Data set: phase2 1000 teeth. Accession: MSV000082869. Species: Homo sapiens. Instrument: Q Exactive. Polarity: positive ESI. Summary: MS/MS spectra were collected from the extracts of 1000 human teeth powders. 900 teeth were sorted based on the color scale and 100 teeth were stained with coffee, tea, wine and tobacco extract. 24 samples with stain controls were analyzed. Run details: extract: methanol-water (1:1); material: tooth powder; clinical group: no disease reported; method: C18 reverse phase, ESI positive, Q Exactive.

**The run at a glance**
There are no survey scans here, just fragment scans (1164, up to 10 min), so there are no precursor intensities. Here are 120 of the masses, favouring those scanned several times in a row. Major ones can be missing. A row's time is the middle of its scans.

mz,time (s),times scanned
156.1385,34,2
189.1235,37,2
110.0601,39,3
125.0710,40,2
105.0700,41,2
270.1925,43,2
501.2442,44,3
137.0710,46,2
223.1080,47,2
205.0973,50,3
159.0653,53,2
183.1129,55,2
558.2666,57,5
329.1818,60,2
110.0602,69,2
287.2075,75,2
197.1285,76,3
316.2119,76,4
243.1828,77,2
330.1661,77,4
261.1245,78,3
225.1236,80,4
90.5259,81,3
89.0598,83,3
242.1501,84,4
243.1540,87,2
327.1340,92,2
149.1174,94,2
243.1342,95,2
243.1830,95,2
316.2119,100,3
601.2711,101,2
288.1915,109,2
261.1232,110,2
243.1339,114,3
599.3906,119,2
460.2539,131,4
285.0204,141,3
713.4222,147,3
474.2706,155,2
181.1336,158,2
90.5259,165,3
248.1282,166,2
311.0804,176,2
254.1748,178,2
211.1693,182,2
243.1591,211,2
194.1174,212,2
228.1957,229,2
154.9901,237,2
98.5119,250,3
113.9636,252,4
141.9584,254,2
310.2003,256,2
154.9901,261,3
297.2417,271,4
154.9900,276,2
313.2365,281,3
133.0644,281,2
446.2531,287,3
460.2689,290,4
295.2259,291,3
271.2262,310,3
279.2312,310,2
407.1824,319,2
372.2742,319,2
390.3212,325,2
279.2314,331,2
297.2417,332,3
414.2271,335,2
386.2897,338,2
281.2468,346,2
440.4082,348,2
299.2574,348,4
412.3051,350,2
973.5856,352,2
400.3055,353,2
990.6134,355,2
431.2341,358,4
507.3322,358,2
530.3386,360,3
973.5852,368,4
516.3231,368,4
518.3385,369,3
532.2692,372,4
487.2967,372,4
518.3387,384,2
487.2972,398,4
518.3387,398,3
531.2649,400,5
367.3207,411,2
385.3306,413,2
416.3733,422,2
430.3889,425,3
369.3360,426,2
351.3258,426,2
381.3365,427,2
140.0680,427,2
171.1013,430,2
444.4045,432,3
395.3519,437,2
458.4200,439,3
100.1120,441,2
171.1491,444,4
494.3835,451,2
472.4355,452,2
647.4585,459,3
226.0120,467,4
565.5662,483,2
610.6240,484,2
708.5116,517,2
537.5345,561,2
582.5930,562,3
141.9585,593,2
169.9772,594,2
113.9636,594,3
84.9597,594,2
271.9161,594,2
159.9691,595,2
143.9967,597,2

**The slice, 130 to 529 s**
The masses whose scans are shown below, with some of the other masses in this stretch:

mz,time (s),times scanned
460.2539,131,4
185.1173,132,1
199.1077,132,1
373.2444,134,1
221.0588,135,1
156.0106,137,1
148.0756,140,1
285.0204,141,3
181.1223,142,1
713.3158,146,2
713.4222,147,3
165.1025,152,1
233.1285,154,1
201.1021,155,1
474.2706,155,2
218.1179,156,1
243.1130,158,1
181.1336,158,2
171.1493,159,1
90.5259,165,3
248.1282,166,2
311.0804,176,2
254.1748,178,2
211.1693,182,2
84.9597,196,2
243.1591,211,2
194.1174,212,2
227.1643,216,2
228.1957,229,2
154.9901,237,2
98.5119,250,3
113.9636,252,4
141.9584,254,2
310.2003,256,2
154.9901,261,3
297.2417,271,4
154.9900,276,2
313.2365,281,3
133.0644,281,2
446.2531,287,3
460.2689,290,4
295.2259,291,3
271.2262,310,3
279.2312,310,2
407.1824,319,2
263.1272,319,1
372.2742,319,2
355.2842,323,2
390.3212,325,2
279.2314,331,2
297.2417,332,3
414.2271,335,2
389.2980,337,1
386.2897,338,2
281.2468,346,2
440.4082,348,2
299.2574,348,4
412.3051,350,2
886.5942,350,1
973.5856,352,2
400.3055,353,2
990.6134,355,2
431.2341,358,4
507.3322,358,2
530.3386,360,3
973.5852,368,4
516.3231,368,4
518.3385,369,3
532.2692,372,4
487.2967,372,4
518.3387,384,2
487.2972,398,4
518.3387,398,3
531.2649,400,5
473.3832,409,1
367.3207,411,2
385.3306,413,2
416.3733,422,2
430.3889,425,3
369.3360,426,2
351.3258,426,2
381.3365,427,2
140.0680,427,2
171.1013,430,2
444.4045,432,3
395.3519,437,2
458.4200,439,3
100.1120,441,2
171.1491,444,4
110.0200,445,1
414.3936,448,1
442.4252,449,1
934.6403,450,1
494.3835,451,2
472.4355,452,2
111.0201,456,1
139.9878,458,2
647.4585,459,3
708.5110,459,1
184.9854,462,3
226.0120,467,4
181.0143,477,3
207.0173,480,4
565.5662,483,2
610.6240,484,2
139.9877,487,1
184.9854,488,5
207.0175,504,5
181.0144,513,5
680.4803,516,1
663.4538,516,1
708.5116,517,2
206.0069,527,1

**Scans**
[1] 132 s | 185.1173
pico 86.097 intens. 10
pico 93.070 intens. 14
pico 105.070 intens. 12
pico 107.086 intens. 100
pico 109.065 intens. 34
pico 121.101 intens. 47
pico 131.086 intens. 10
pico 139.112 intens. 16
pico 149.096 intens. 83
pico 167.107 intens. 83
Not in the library, but it fragments like Loliolide (CC1(C)CC(O)CC2(C)OC(=O)C=C12) offset by -12.0000 = -C. So [M+H]+ of C10H16O3. The link is tentative.
Assigned peaks: 167.107 C10H15O2+; 149.096 C10H13O+; 139.112 C9H15O+; 131.086 C10H11+; 121.101 C9H13+; 109.065 C7H9O+; 107.086 C8H11+; 105.070 C8H9+; 93.070 C7H9+

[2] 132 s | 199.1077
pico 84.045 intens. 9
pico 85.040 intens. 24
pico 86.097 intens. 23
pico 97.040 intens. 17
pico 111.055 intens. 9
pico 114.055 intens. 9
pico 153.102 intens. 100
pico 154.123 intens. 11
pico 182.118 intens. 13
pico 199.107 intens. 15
Ion C9H15N2O3+, likely [M+H]+ of C9H14N2O3; structure open. Estimated probability 0.94. Class: Carboxylic acids and derivatives.
Chance of each structure for C9H14N2O3 [M+H]+: 2-[(2-isocyanoacetyl)amino]-4-methylpentanoic acid, [C-]#[N+]CC(=O)NC(CC(C)C)C(=O)O (0.25); 4-methyl-2-(2-oxo-1H-imidazol-3-yl)pentanoic acid, CC(C)CC(C(=O)O)n1cc[nH]c1=O (0.07); something else (0.68)
Assigned peaks: 199.107 C9H15N2O3+ precursor; 153.102 C8H13N2O+; 114.055 C5H8NO2+; 111.055 C5H7N2O+; 97.040 C4H5N2O+; 86.097 C5H12N+; 85.040 C3H5N2O+; 84.045 C4H6NO+

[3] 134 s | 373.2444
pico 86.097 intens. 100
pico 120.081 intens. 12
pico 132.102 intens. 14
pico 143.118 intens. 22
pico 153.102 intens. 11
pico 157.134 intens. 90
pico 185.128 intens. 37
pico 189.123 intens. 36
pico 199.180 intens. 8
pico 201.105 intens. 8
Ion C17H33N4O5+, likely [M+H]+ of C17H32N4O5; structure open. Estimated probability 0.99. Class: Polypeptides.
Assigned peaks: 199.180 C11H23N2O+; 189.123 C8H17N2O3+; 185.128 C9H17N2O2+; 157.134 C8H17N2O+; 153.102 C8H13N2O+; 143.118 C7H15N2O+; 132.102 C6H14NO2+; 120.081 C8H10N+; 86.097 C5H12N+

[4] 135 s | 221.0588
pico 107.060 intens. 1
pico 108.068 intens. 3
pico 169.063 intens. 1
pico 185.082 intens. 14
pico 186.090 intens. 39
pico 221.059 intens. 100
Ion C10H10ClN4+, likely [M+H]+ of C10H9ClN4; structure open. Estimated probability 0.98.
Chance of each structure for C10H9ClN4 [M+H]+: 4-N-(6-chloropyridazin-3-yl)benzene-1,4-diamine, Nc1ccc(Nc2ccc(Cl)nn2)cc1 (0.23); 4-N-(5-chloropyrimidin-2-yl)benzene-1,4-diamine, Nc1ccc(Nc2ncc(Cl)cn2)cc1 (0.04); Nc1ccc(Nc2nccc(Cl)n2)cc1 (in silico) (0.03); something else (0.70)
Assigned peaks: 221.059 C10H10ClN4+ precursor; 186.090 C10H10N4+•; 185.082 C10H9N4+

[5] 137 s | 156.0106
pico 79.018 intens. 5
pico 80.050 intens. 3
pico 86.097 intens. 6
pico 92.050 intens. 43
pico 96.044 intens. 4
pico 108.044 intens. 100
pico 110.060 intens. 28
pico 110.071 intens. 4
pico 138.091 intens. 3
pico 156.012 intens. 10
Sulfanilic acid, Nc1ccc(S(=O)(=O)O)cc1; C6H7NO3S, [M+H-H2O]+. No standard was run. Estimated probability 0.95. Class: Benzene and substituted derivatives.
Chance of each structure for C6H7NO3S [M+H-H2O]+: Sulfanilic acid, Nc1ccc(S(=O)(=O)O)cc1 (0.95); something else (0.05)
Assigned peaks: 156.012 C6H6NO2S+ precursor; 108.044 C6H6NO+; 92.050 C6H6N+; 79.018 C5H3O+

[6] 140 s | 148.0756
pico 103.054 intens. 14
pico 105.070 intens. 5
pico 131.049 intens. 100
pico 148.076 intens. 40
Ion formula C9H10NO+; adduct and structure open. Estimated probability 1.00. Class: Cinnamic acids and derivatives.
Assigned peaks: 148.076 C9H10NO+ precursor; 131.049 C9H7O+; 105.070 C8H9+; 103.054 C8H7+

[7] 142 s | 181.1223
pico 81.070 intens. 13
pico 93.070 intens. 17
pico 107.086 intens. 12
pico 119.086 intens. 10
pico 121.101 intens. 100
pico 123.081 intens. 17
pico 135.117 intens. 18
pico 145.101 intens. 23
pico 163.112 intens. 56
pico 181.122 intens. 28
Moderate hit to Dihydroactinidiolide, O1C(=O)C=C2C(C)(C)CCCC12C; C11H16O2 as [M+H]+. The formula is firmer than the structure. Class: Organoheterocyclic compounds > Benzofurans.
Assigned peaks: 181.122 C11H17O2+ precursor; 163.112 C11H15O+; 145.101 C11H13+; 135.117 C10H15+; 123.081 C8H11O+; 121.101 C9H13+; 119.086 C9H11+; 107.086 C8H11+; 93.070 C7H9+; 81.070 C6H9+

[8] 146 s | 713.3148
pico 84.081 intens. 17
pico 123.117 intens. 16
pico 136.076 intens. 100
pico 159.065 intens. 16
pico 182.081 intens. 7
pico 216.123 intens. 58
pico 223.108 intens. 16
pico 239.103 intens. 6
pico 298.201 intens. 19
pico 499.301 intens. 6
Ion C34H45N6O11+, likely [M+H]+ of C34H44N6O11; structure open. Estimated probability 0.90. Class: Polypeptides.
Chance of each structure for C34H44N6O11 [M+H]+: CC(C)CC(NC(=O)C1CCC(=O)N1)C(=O)NC(CO)C(=O)NC(Cc1ccc(O)cc1)C(=O)NCC(=O)NC(Cc1ccc(O)cc1)C(=O)O (in silico) (0.14); CCC(C)C(NC(=O)C1CCC(=O)N1)C(=O)NC(CO)C(=O)NC(Cc1ccc(O)cc1)C(=O)NCC(=O)NC(Cc1ccc(O)cc1)C(=O)O (in silico) (0.04); something else (0.82)
Assigned peaks: 298.201 C16H28NO4+; 239.103 C11H15N2O4+; 223.108 C11H15N2O3+; 216.123 C10H18NO4+; 182.081 C9H12NO3+; 159.065 C7H11O4+; 136.076 C8H10NO+; 123.117 C9H15+; 84.081 C5H10N+

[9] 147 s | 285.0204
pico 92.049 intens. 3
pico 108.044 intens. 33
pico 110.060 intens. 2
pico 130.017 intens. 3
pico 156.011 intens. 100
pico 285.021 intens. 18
Putatively Sulfachloropyridazine (C10H9ClN4O2S, [M+H]+): Nc1ccc(S(=O)(=O)Nc2ccc(Cl)nn2)cc1 Isomers are not excluded. Class: Benzene and substituted derivatives.
Assigned peaks: 285.021 C10H10ClN4O2S+ precursor; 156.011 C6H6NO2S+; 130.017 C4H5ClN3+; 110.060 C6H8NO+; 108.044 C6H6NO+; 92.049 C6H6N+

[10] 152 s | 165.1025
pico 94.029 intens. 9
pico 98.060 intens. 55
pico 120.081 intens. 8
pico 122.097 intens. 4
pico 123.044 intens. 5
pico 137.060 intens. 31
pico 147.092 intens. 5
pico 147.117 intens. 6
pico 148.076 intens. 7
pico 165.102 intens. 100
Ion formula C9H13N2O+; adduct and structure open. Estimated probability 0.93.
Assigned peaks: 165.102 C9H13N2O+ precursor; 148.076 C9H10NO+; 147.092 C9H11N2+; 122.097 C8H12N+; 120.081 C8H10N+; 98.060 C5H8NO+; 94.029 C5H4NO+

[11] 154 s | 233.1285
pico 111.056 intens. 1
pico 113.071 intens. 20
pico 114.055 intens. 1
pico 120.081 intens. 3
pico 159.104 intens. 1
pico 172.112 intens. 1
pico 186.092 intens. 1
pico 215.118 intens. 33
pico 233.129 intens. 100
Ion C13H17N2O2+, likely [M+H]+ of C13H16N2O2; structure open. Estimated probability 0.73.
Assigned peaks: 233.129 C13H17N2O2+ precursor; 215.118 C13H15N2O+; 120.081 C8H10N+; 113.071 C5H9N2O+

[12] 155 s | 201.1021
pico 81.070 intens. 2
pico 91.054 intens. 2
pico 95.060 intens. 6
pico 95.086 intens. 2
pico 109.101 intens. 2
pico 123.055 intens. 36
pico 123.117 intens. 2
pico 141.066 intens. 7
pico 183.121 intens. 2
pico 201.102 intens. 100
Ion C12H13N2O+, likely [M+H]+ of C12H12N2O; structure open. Estimated probability 0.99.
Chance of each structure for C12H12N2O [M+H]+: 3-benzyl-5-methyl-1H-pyrazin-2-one, Cc1c[nH]c(=O)c(Cc2ccccc2)n1 (0.14); 5-benzyl-3-methyl-1H-pyridazin-6-one, Cc1cc(Cc2ccccc2)c(=O)[nH]n1 (0.06); something else (0.80)
Assigned peaks: 201.102 C12H13N2O+ precursor; 123.055 C6H7N2O+; 95.060 C5H7N2+; 91.054 C7H7+; 81.070 C6H9+

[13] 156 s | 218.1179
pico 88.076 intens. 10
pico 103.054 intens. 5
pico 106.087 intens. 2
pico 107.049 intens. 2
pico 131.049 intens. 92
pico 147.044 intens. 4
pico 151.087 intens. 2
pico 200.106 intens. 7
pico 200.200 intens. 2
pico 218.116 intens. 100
Ion C13H16NO2+, likely [M+H]+ of C13H15NO2; structure open. Estimated probability 0.74.
Chance of each structure for C13H15NO2 [M+H]+: 1-morpholin-4-yl-3-phenylprop-2-en-1-one, O=C(C=Cc1ccccc1)N1CCOCC1 (0.45); something else (0.55)
Assigned peaks: 218.116 C13H16NO2+ precursor; 200.106 C13H14NO+; 147.044 C9H7O2+; 131.049 C9H7O+; 103.054 C8H7+; 88.076 C4H10NO+

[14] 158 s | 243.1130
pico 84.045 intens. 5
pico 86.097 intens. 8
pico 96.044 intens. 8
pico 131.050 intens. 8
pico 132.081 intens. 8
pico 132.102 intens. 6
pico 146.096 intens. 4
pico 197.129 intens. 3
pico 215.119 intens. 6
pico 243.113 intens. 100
Ion formula probably C14H15N2O2+. Estimated probability 0.78.
Assigned peaks: 243.113 C14H15N2O2+ precursor; 215.119 C13H15N2O+; 146.096 C10H12N+; 132.081 C9H10N+; 131.050 C9H7O+; 96.044 C5H6NO+; 84.045 C4H6NO+

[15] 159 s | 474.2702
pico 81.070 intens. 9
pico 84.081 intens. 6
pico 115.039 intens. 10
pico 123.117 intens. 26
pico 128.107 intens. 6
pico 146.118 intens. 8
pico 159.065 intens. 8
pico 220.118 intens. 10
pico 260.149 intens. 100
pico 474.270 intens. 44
Ion C23H40NO9+, likely [M+H]+ of C23H39NO9; structure open. Estimated probability 0.94.
Chance of each structure for C23H39NO9 [M+H]+: COC(=O)CCC(=O)OCCOCCN1C(C)(C)CC(OC(=O)CCC(=O)OC)CC1(C)C (in silico) (0.22); something else (0.78)
Assigned peaks: 474.270 C23H40NO9+ precursor; 260.149 C12H22NO5+; 220.118 C9H18NO5+; 159.065 C7H11O4+; 146.118 C7H16NO2+; 128.107 C7H14NO+; 123.117 C9H15+; 115.039 C5H7O3+; 84.081 C5H10N+; 81.070 C6H9+

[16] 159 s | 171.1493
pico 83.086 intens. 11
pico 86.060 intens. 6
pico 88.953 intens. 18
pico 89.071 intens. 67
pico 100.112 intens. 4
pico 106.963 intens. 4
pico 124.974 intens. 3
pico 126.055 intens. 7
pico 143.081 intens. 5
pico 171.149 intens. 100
Ion C9H19N2O+, likely [M+H]+ of C9H18N2O; structure open. Estimated probability 0.93.
Chance of each structure for C9H18N2O [M+H]+: 2-amino-N-cyclohexylpropanamide, CC(N)C(=O)NC1CCCCC1 (0.14); 1-Cyclohexyl-3-ethylurea, CCNC(=O)NC1CCCCC1 (0.06); something else (0.80)
Assigned peaks: 171.149 C9H19N2O+ precursor; 100.112 C6H14N+; 89.071 C3H9N2O+; 86.060 C4H8NO+; 83.086 C6H11+

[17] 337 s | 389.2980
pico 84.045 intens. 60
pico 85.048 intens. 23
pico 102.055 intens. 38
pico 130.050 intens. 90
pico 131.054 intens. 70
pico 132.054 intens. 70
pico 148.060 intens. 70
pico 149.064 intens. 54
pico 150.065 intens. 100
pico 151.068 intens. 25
By mass alone: 130.050 C5H8NO3+, 102.055 C4H8NO2+, 84.045 C4H6NO+. Commonly read as 84.045 (glutamate or glutamine fragment), though other structures fit.

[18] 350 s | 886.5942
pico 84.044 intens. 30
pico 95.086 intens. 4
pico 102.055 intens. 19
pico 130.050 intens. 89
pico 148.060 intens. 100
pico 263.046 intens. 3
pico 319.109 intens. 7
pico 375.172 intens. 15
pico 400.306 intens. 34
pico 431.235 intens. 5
By mass alone: 130.050 C5H8NO3+, 102.055 C4H8NO2+, 84.044 C4H6NO+. Commonly read as 84.044 (glutamate or glutamine fragment), though other structures fit.

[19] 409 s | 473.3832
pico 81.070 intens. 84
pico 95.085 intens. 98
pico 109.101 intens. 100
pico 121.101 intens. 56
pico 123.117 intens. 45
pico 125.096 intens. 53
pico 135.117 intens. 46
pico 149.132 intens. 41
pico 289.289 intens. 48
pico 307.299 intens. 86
Candidate ion formulas, none certain: C27H53O6+, score 0.72. Top candidate: [M+H]+ of C27H52O6. Assuming C27H53O6+: peaks explained: 307.299 C21H39O+, 149.132 C11H17+, 135.117 C10H15+, 125.096 C8H13O+, 123.117 C9H15+, 121.101 C9H13+, 109.101 C8H13+, 95.085 C7H11+, 81.070 C6H9+.

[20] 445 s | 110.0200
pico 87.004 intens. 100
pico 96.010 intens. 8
Reads as inorganic or metal-containing ion. This scan alone may not settle the call. Estimated probability 0.90.

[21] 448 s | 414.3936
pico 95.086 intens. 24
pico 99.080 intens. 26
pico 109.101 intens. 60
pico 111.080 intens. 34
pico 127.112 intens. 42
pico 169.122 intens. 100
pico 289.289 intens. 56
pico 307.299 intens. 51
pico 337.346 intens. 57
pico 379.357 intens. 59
Ion C25H52NO3+, likely [M+NH4]+ of C25H48O3; structure open. Estimated probability 0.81.
Assigned peaks: 379.357 C25H47O2+; 337.346 C23H45O+; 169.122 C10H17O2+; 127.112 C8H15O+; 111.080 C7H11O+; 109.101 C8H13+; 99.080 C6H11O+; 95.086 C7H11+

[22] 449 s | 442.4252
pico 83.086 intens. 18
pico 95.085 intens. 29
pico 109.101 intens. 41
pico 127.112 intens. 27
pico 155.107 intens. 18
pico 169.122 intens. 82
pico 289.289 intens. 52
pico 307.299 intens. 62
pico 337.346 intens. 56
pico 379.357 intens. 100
Ion C27H56NO3+, likely [M+NH4]+ of C27H52O3; structure open. Estimated probability 0.78.
Assigned peaks: 379.357 C25H47O2+; 337.346 C23H45O+; 169.122 C10H17O2+; 155.107 C9H15O2+; 127.112 C8H15O+; 109.101 C8H13+; 95.085 C7H11+; 83.086 C6H11+

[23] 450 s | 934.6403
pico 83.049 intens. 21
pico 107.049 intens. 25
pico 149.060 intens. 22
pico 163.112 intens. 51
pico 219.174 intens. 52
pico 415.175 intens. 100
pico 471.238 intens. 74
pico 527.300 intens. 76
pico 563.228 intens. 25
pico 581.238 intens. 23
[M+NH4]+ of C56H84O10, probably CC(C)(C)c1cc(CCC(=O)OCC(CO)(COC(=O)CCc2cc(C(C)(C)C)c(O)c(C(C)(C)C)c2)COC(=O)CCc2cc(C(C)(C)C)c(O)c(C(C)(C)C)c2)cc(C(C)(C)C)c1O. Estimated probability 0.75.
Chance of each structure for C56H84O10 [M+NH4]+: CC(C)(C)c1cc(CCC(=O)OCC(CO)(COC(=O)CCc2cc(C(C)(C)C)c(O)c(C(C)(C)C)c2)COC(=O)CCc2cc(C(C)(C)C)c(O)c(C(C)(C)C)c2)cc(C(C)(C)C)c1O (0.75); something else (0.25)
Assigned peaks: 581.238 C32H37O10+; 527.300 C31H43O7+; 471.238 C27H35O7+; 415.175 C23H27O7+; 219.174 C15H23O+; 163.112 C11H15O+; 149.060 C9H9O2+; 107.049 C7H7O+ hydroxybenzyl; 83.049 C5H7O+

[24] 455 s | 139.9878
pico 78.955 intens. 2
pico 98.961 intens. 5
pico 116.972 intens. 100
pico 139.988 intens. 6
Reads as inorganic or metal-containing ion. This scan alone may not settle the call. Estimated probability 0.78.

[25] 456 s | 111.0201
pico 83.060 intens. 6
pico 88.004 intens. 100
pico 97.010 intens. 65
Ion formula probably C2H8O3P+. This scan alone may not settle the call. Some main peaks are unassigned, so the spectrum may be mixed.

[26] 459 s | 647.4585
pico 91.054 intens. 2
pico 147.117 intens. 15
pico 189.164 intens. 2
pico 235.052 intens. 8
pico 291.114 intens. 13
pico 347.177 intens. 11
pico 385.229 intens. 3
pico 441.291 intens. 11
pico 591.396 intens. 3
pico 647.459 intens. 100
[M+H]+ of C42H63O3P; best candidate, uncertain: Irgafos 168, CC(C)(C)c1ccc(OP(Oc2ccc(C(C)(C)C)cc2C(C)(C)C)Oc2ccc(C(C)(C)C)cc2C(C)(C)C)c(C(C)(C)C)c1. Estimated probability 0.62. Class: Benzene and substituted derivatives.
Chance of each structure for C42H63O3P [M+H]+: Irgafos 168, CC(C)(C)c1ccc(OP(Oc2ccc(C(C)(C)C)cc2C(C)(C)C)Oc2ccc(C(C)(C)C)cc2C(C)(C)C)c(C(C)(C)C)c1 (0.62); tris(3,5-ditert-butylphenyl) phosphite, CC(C)(C)c1cc(OP(Oc2cc(C(C)(C)C)cc(C(C)(C)C)c2)Oc2cc(C(C)(C)C)cc(C(C)(C)C)c2)cc(C(C)(C)C)c1 (0.04); something else (0.34)
Assigned peaks: 647.459 C42H64O3P+ precursor; 591.396 C38H56O3P+; 347.177 C20H28O3P+; 291.114 C16H20O3P+; 235.052 C12H12O3P+; 189.164 C14H21+; 147.117 C11H15+; 91.054 C7H7+

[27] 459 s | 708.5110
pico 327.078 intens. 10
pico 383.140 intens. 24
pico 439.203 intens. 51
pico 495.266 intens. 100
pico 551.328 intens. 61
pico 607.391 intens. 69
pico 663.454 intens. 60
Losses from the precursor: C2H7N to 663.454. Candidate ion formulas, none certain: C44H71NO4P+, score 0.15.

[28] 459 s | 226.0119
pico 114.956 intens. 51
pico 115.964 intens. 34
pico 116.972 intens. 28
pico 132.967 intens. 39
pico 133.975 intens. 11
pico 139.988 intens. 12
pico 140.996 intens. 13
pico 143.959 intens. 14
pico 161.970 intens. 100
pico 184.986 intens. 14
Reads as inorganic or metal-containing ion. Estimated probability 0.80.

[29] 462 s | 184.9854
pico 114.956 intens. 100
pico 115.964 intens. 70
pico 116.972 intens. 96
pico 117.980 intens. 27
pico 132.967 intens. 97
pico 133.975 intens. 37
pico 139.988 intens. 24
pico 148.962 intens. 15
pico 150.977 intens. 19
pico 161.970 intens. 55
Reads as inorganic or metal-containing ion. Estimated probability 0.80.

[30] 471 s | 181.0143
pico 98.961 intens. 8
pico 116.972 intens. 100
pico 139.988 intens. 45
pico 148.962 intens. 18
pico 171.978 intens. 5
Reads as inorganic or metal-containing ion. Estimated probability 0.80.

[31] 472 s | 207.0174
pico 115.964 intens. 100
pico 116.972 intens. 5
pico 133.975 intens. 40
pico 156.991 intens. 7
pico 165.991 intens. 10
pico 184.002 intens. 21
Reads as inorganic or metal-containing ion. This scan alone may not settle the call. Estimated probability 0.78.

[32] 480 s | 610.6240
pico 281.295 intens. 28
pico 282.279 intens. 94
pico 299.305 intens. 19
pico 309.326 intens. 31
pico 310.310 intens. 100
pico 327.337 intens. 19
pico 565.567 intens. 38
Losses from the precursor: C2H7N to 565.567. Candidate ion formulas, none certain: C38H80N3O2+, score 0.81. Top candidate: [M+H]+ of C38H79N3O2. Assuming C38H80N3O2+: peaks explained: 565.567 C36H73N2O2+, 327.337 C20H43N2O+, 310.310 C20H40NO+, 309.326 C20H41N2+, 299.305 C18H39N2O+, 282.279 C18H36NO+, 281.295 C18H37N2+.

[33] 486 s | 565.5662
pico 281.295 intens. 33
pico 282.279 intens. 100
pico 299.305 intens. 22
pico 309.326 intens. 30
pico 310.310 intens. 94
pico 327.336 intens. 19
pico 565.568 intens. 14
Likely N-[2-(hexadecanoylamino)ethyl]octadecanamide, CCCCCCCCCCCCCCCCCC(=O)NCCNC(=O)CCCCCCCCCCCCCCC or a close isomer (C36H72N2O2, [M+H]+). Estimated probability 0.73. Class: Fatty Acyls.
Assigned peaks: 565.568 C36H73N2O2+ precursor; 327.336 C20H43N2O+; 310.310 C20H40NO+; 309.326 C20H41N2+; 299.305 C18H39N2O+; 282.279 C18H36NO+; 281.295 C18H37N2+

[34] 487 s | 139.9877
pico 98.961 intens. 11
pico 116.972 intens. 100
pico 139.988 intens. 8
Reads as inorganic or metal-containing ion. Estimated probability 0.80.

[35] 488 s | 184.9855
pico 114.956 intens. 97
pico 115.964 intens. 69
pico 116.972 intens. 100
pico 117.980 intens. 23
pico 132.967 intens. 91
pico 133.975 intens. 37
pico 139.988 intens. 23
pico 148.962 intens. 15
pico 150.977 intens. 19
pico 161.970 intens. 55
Reads as inorganic or metal-containing ion. Estimated probability 0.80.

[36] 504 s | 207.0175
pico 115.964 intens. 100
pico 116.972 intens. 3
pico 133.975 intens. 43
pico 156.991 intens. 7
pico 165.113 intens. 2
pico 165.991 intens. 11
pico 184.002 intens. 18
Reads as inorganic or metal-containing ion. This scan alone may not settle the call. Estimated probability 0.78.

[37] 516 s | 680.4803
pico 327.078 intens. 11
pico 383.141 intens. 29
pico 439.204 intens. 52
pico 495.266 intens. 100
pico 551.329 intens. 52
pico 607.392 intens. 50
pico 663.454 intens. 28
[M+NH4]+ of C42H63O4P, probably Tris(2,4-di-tert-butylphenyl)phosphate, CC(C)(C)c1ccc(OP(=O)(Oc2ccc(C(C)(C)C)cc2C(C)(C)C)Oc2ccc(C(C)(C)C)cc2C(C)(C)C)c(C(C)(C)C)c1. Estimated probability 0.84.
Chance of each structure for C42H63O4P [M+NH4]+: Tris(2,4-di-tert-butylphenyl)phosphate, CC(C)(C)c1ccc(OP(=O)(Oc2ccc(C(C)(C)C)cc2C(C)(C)C)Oc2ccc(C(C)(C)C)cc2C(C)(C)C)c(C(C)(C)C)c1 (0.84); something else (0.16)
Assigned peaks: 663.454 C42H64O4P+; 607.392 C38H56O4P+; 551.329 C34H48O4P+; 495.266 C30H40O4P+; 439.204 C26H32O4P+; 383.141 C22H24O4P+; 327.078 C18H16O4P+

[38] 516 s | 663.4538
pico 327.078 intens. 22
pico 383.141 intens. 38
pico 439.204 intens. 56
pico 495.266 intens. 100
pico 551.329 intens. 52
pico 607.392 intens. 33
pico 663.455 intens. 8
Elutes with scan 37, and the two masses fit one molecule, C42H63O4P, as [M+NH4]+ there and [M+H]+ here. Putatively Tris(2,4-di-tert-butylphenyl)phosphate (C42H63O4P, [M+H]+): CC(C)(C)c1ccc(OP(=O)(Oc2ccc(C(C)(C)C)cc2C(C)(C)C)Oc2ccc(C(C)(C)C)cc2C(C)(C)C)c(C(C)(C)C)c1.
Assigned peaks: 663.455 C42H64O4P+ precursor; 607.392 C38H56O4P+; 551.329 C34H48O4P+; 495.266 C30H40O4P+; 439.204 C26H32O4P+; 383.141 C22H24O4P+

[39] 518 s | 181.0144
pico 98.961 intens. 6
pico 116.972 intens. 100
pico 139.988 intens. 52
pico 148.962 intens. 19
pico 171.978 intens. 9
Reads as inorganic or metal-containing ion. Estimated probability 0.80.

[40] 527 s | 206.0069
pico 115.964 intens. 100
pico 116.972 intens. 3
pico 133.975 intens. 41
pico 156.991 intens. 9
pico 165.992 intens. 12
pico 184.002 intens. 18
Reads as inorganic or metal-containing ion. Estimated probability 0.80.

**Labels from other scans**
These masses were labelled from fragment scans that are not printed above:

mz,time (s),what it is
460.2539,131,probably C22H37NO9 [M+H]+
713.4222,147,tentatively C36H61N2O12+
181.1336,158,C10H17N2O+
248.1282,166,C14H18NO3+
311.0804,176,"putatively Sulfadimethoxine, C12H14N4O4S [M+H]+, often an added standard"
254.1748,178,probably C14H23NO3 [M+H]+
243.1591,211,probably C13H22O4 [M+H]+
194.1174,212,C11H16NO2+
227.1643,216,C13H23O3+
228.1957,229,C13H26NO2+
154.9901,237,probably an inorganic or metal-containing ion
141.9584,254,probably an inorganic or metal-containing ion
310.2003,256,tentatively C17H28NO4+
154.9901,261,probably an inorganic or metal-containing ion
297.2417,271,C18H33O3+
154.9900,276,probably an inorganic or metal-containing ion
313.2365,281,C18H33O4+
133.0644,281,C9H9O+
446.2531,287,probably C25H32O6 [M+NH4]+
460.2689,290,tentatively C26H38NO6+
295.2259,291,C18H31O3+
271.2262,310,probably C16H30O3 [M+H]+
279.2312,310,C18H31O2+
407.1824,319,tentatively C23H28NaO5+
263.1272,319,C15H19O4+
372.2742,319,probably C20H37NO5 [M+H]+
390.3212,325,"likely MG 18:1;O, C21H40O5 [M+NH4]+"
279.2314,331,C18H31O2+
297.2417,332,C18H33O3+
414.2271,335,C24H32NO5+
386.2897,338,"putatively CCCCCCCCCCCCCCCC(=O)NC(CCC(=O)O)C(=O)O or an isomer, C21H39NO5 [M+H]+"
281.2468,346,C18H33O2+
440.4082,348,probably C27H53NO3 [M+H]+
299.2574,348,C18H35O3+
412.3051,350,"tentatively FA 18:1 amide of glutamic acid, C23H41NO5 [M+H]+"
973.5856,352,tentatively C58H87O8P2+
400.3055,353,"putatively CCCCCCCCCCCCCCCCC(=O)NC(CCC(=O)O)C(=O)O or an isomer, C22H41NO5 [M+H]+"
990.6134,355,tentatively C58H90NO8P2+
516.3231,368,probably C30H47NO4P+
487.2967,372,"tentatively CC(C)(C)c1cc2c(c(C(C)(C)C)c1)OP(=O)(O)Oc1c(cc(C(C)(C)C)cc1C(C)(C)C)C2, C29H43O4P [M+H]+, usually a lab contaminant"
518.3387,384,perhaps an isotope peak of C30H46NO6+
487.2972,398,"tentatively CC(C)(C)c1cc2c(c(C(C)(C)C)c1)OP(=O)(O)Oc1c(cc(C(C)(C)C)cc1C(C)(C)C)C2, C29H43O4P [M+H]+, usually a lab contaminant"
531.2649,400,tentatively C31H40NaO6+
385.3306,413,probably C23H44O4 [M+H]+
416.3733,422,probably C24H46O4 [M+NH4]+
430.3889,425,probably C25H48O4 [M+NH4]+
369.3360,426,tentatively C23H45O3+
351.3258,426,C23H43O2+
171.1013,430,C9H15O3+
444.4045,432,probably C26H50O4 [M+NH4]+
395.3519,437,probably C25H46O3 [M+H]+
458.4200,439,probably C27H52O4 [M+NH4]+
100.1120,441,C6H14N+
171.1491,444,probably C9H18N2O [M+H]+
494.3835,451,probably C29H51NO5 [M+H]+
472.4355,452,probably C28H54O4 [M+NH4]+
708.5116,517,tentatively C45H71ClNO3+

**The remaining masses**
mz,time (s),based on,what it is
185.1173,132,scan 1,probably C10H16O3 [M+H]+
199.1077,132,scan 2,probably C9H14N2O3 [M+H]+
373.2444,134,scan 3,probably C17H32N4O5 [M+H]+
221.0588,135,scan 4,probably C10H9ClN4 [M+H]+
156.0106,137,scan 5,"Sulfanilic acid, C6H7NO3S [M+H-H2O]+, usually a lab contaminant"
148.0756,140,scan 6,C9H10NO+
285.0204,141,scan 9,"putatively Sulfachloropyridazine, C10H9ClN4O2S [M+H]+, often an added standard"
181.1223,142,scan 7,"tentatively Dihydroactinidiolide or an isomer, C11H16O2 [M+H]+"
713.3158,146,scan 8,probably C34H44N6O11 [M+H]+
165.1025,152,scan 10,C9H13N2O+
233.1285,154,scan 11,probably C13H16N2O2 [M+H]+
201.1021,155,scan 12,probably C12H12N2O [M+H]+
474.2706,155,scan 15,probably C23H39NO9 [M+H]+
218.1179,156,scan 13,probably C13H15NO2 [M+H]+
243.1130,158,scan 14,tentatively C14H15N2O2+
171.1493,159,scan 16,probably C9H18N2O [M+H]+
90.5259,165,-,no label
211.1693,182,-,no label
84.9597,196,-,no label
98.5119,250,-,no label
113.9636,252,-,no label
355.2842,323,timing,probably [M+H-H2O]+ of the molecule that gives 390.3212 (likely MG 18:1;O)
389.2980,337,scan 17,no label
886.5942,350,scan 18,no label
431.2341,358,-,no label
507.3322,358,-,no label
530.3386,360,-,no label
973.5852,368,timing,"probably [2M+H]+ of the molecule that gives 487.2967 (C29H43O4P), usually a lab contaminant"
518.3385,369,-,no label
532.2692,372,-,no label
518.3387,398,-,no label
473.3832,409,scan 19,no label
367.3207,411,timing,probably [M+H-H2O]+ of the molecule that gives 385.3306 (C23H44O4)
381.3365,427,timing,probably [M+H-H2O]+ of the molecule that gives 416.3733 (C24H46O4)
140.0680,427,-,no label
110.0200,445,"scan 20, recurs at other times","probably an inorganic or metal-containing ion (perhaps background, or a peak's tail)"
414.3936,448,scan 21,probably C25H48O3 [M+NH4]+
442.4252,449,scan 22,probably C27H52O3 [M+NH4]+
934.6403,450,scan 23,"likely CC(C)(C)c1cc(CCC(=O)OCC(CO)(COC(=O)CCc2cc(C(C)(C)C)c(O)c(C(C)(C)C)c2)COC(=O)CCc2cc(C(C)(C)C)c(O)c(C(C)(C)C)c2)cc(C(C)(C)C)c1O, C56H84O10 [M+NH4]+, usually a lab contaminant"
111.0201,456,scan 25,tentatively C2H8O3P+ (the spectrum may be mixed)
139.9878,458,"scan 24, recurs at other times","probably an inorganic or metal-containing ion (perhaps background, or a peak's tail)"
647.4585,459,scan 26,"tentatively Irgafos 168, C42H63O3P [M+H]+, usually a lab contaminant"
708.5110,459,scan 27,no label
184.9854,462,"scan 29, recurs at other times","probably an inorganic or metal-containing ion (perhaps background, or a peak's tail)"
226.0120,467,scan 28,probably an inorganic or metal-containing ion
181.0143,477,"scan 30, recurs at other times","probably an inorganic or metal-containing ion (perhaps background, or a peak's tail)"
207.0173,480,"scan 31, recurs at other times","probably an inorganic or metal-containing ion (perhaps background, or a peak's tail)"
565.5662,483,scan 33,"likely N-[2-(hexadecanoylamino)ethyl]octadecanamide or an isomer, C36H72N2O2 [M+H]+, usually a lab contaminant"
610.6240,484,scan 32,no label
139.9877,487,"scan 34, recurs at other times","probably an inorganic or metal-containing ion (perhaps background, or a peak's tail)"
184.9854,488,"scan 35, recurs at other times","probably an inorganic or metal-containing ion (perhaps background, or a peak's tail)"
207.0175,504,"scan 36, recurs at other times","probably an inorganic or metal-containing ion (perhaps background, or a peak's tail)"
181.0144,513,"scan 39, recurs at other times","probably an inorganic or metal-containing ion (perhaps background, or a peak's tail)"
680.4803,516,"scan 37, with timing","probably [M+NH4]+ of the molecule that gives 663.4538 (putatively Tris(2,4-di-tert-butylphenyl)phosphate), usually a lab contaminant"
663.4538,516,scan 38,"putatively Tris(2,4-di-tert-butylphenyl)phosphate, C42H63O4P [M+H]+, usually a lab contaminant"
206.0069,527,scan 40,probably an inorganic or metal-containing ion

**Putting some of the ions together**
- At 325 s, 2 masses probably come from one molecule, likely MG 18:1;O (C21H40O5): 390.3212 [M+NH4]+ and 355.2842 [M+H-H2O]+.
- At 372 s, 2 masses probably come from one molecule, tentatively CC(C)(C)c1cc2c(c(C(C)(C)C)c1)OP(=O)(O)Oc1c(cc(C(C)(C)C)cc1C(C)(C)C)C2 (C29H43O4P), usually a lab contaminant: 487.2967 [M+H]+ and 973.5852 [2M+H]+.
- At 413 s, 2 masses probably come from one molecule, C23H44O4: 385.3306 [M+H]+ and 367.3207 [M+H-H2O]+.
- At 422 s, 2 masses probably come from one molecule, C24H46O4: 416.3733 [M+NH4]+ and 381.3365 [M+H-H2O]+.
- At 516 s, 2 masses probably come from one molecule, putatively Tris(2,4-di-tert-butylphenyl)phosphate (C42H63O4P), usually a lab contaminant: 663.4538 [M+H]+ and 680.4803 [M+NH4]+.